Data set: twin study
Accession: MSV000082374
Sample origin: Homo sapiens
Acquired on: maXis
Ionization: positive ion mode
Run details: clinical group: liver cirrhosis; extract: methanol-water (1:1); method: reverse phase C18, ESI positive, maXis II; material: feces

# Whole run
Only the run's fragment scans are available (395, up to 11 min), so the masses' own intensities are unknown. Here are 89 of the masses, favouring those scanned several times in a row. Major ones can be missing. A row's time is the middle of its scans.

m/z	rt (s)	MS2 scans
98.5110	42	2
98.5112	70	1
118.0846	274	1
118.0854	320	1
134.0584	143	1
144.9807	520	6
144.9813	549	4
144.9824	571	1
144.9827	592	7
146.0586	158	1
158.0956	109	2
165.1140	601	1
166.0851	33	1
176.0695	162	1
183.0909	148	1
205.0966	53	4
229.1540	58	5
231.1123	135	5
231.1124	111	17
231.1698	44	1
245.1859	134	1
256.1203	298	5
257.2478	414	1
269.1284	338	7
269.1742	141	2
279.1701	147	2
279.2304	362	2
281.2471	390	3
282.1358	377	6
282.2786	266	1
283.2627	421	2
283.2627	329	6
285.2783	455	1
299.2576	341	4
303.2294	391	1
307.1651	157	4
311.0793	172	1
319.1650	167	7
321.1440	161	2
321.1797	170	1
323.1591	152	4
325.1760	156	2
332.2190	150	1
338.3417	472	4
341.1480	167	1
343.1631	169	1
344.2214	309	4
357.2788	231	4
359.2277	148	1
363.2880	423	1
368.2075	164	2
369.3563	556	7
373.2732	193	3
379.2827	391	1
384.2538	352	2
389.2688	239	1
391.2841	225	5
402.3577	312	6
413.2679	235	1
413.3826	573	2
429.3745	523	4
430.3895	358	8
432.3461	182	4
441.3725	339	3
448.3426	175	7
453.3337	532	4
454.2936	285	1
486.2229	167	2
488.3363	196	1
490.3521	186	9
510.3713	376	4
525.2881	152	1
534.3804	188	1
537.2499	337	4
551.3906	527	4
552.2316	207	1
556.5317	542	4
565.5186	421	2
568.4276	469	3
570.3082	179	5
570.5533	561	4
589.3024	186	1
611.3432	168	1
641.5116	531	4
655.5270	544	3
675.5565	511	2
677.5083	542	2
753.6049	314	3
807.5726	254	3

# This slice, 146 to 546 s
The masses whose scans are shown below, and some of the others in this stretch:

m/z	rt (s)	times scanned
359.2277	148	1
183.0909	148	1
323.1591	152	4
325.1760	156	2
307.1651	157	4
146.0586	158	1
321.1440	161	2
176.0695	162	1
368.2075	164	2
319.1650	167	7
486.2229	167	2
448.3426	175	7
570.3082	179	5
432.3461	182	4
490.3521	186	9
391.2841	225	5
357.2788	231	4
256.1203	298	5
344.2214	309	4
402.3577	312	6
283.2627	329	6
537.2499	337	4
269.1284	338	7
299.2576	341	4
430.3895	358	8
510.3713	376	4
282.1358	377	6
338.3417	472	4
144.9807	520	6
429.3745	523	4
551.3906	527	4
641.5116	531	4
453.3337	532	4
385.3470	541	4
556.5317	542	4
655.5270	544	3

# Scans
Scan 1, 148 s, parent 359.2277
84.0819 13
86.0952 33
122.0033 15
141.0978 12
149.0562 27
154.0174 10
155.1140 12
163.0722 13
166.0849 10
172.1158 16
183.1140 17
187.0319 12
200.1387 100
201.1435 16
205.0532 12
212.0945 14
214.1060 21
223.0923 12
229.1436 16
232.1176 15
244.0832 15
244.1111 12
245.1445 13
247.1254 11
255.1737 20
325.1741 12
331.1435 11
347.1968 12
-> The ion is C16H31N4O5+. A better scan would help confirm this.

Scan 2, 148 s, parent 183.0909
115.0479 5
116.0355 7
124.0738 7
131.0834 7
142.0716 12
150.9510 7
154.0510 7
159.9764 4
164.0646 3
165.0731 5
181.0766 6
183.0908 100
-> Tentative composition C12H11N2+. A better scan would help confirm this.

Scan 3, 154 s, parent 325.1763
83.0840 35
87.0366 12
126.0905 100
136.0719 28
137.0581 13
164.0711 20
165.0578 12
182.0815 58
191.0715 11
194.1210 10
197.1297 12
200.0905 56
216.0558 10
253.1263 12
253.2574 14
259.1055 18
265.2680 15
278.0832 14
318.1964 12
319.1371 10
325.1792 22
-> Tentative composition C16H25N2O5+. A better scan would help confirm this.
Peak formulas, by exact mass: 259.1055 = C14H15N2O3+ | 200.0905 = C9H14NO4+ | 191.0715 = C14H9N+• | 182.0815 = C9H12NO3+ | 126.0905 = C7H12NO+

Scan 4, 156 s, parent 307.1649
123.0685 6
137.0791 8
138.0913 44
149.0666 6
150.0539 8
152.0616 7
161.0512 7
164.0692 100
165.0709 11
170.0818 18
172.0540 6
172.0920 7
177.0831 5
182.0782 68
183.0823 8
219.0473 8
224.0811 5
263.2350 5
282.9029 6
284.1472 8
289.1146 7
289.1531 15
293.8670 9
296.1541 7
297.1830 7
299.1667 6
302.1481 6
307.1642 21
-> C16H23N2O4+; most likely C16H22N2O4 as [M+H]+. No structure assigned.
Peak formulas, by exact mass: 307.1642 = C16H23N2O4+ precursor | 289.1531 = C16H21N2O3+ | 164.0692 = C9H10NO2+ | 150.0539 = C8H8NO2+ | 138.0913 = C8H12NO+

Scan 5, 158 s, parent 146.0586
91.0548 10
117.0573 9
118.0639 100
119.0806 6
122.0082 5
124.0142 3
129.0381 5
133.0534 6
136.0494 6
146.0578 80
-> Precursor loses CO to 118.0639. Low-mass fragments fit 118.0639 C8H8N+, 91.0548 C7H7+.

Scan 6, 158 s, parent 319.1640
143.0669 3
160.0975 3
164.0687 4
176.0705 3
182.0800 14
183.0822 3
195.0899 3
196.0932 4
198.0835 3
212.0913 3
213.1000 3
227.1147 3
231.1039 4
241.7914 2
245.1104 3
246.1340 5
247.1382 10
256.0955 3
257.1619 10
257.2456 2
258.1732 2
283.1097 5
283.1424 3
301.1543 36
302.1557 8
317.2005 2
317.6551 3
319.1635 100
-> C17H23N2O4+; most likely C17H22N2O4 as [M+H]+. No structure assigned. A better scan would help confirm this.
Peak formulas, by exact mass: 319.1635 = C17H23N2O4+ precursor | 301.1543 = C17H21N2O3+ | 283.1424 = C17H19N2O2+ | 256.0955 = C15H14NO3+ | 246.1340 = C14H18N2O2+• | 212.0913 = C10H14NO4+ | 182.0800 = C9H12NO3+ | 176.0705 = C10H10NO2+

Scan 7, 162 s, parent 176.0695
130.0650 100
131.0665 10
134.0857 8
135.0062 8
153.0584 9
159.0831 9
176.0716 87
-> Low-mass fragments fit 130.0650 C9H8N+. Commonly read as 130.0650 (indole methylene), though other structures fit. Tentative formulas, best first: C10H10NO2+ 0.77. Top candidate: [M+H]+ of C10H9NO2.

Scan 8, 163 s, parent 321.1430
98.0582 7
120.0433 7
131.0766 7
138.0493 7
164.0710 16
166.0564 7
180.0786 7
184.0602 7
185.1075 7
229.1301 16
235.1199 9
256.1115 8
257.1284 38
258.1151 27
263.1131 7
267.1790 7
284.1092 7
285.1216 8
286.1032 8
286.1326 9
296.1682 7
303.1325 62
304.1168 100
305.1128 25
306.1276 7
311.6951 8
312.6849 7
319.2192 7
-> Tentative composition C16H21N2O5+.
Peak formulas, by exact mass: 305.1128 = C15H17N2O5+ | 304.1168 = C16H18NO5+ | 303.1325 = C16H19N2O4+ | 285.1216 = C16H17N2O3+ | 257.1284 = C15H17N2O2+ | 185.1075 = C12H13N2+ | 184.0602 = C8H10NO4+ | 164.0710 = C9H10NO2+ | 120.0433 = C7H6NO+

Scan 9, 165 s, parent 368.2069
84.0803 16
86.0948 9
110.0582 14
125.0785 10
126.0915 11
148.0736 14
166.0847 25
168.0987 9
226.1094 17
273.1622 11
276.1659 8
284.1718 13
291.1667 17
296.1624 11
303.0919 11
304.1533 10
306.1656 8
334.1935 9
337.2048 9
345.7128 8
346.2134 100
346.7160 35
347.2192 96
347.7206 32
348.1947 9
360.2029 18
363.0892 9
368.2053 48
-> Low-mass fragments fit 126.0915 C7H12NO+, 84.0803 C5H10N+. Commonly read as 84.0803 (lysine or pipecolate immonium), though other structures fit.

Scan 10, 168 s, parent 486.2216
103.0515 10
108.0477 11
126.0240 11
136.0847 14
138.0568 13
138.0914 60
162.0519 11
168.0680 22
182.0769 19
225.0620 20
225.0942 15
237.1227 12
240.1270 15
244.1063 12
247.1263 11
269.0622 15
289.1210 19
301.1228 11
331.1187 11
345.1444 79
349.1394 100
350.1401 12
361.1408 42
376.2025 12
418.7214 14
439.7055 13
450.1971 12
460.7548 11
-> Precursor loses 2 H2O to 450.1971. Low-mass fragments fit 138.0914 C8H12NO+.

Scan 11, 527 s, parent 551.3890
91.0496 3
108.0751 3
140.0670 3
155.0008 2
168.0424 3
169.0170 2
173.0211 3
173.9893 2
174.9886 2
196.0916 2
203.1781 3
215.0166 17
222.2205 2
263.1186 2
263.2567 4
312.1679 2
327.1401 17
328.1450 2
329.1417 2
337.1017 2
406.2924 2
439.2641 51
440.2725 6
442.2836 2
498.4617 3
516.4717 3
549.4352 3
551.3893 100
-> Tentative composition C30H56NaO7+. A better scan would help confirm this.
Peak formulas, by exact mass: 551.3893 = C30H56NaO7+ precursor | 439.2641 = C22H40NaO7+ | 327.1401 = C14H24NaO7+ | 203.1781 = C15H23+
Ranked candidates for C30H56O7 [M+Na]+: tris(2-ethylhexyl) 2-hydroxypropane-1,2,3-tricarboxylate, CCCCC(CC)COC(=O)CC(O)(CC(=O)OCC(CC)CCCC)C(=O)OCC(CC)CCCC: 0.25 | none of these: 0.75

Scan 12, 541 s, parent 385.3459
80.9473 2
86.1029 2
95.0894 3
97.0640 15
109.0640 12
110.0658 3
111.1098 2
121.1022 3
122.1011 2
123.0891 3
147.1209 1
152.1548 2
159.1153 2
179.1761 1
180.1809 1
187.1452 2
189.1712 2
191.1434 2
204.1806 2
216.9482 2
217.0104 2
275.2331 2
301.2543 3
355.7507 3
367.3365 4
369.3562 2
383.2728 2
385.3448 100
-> The ion is C27H45O+.

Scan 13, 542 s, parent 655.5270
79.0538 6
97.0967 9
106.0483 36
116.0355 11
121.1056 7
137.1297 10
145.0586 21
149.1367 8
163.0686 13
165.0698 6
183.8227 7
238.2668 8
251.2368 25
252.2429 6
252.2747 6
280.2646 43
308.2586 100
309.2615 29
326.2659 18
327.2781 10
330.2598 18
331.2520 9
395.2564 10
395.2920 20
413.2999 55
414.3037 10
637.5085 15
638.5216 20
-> C37H71N2O7+; most likely C37H70N2O7 as [M+H]+. No structure assigned. A better scan would help confirm this.
Peak formulas, by exact mass: 638.5216 = C37H70N2O6+• | 637.5085 = C37H69N2O6+ | 413.2999 = C22H41N2O5+ | 327.2781 = C22H35N2+ | 326.2659 = C19H36NO3+ | 308.2586 = C19H34NO2+ | 251.2368 = C17H31O+ | 165.0698 = C13H9+ | 116.0355 = C7H4N2+• | 79.0538 = C6H7+

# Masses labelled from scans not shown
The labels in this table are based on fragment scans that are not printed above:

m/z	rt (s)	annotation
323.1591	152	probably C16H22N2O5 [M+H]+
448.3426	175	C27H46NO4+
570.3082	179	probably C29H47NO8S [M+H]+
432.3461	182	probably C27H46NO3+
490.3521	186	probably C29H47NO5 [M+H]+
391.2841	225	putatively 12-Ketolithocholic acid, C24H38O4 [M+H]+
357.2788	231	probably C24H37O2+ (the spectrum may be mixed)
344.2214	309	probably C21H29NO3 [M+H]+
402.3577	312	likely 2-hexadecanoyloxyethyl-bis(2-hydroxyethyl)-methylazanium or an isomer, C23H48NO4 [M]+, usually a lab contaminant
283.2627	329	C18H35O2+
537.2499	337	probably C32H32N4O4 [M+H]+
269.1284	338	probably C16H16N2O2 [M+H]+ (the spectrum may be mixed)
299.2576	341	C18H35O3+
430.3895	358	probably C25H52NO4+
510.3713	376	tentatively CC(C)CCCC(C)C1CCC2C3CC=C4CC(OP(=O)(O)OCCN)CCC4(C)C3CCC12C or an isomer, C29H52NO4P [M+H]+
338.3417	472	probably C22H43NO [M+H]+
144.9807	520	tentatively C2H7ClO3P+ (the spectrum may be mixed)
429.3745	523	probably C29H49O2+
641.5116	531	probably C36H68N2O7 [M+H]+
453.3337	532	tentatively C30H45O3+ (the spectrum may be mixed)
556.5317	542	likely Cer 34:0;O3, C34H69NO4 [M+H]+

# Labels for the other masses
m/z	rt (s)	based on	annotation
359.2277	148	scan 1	probably C16H31N4O5+
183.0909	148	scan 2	tentatively C12H11N2+
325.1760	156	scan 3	tentatively C16H25N2O5+
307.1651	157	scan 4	probably C16H22N2O4 [M+H]+
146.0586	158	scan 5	not assigned
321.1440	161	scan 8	tentatively C16H21N2O5+
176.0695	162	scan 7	not assigned
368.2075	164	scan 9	not assigned
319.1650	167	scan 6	probably C17H22N2O4 [M+H]+
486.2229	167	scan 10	not assigned
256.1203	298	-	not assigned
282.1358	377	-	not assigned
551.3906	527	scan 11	tentatively C30H56NaO7+
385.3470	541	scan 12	probably C27H45O+
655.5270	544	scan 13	probably C37H70N2O7 [M+H]+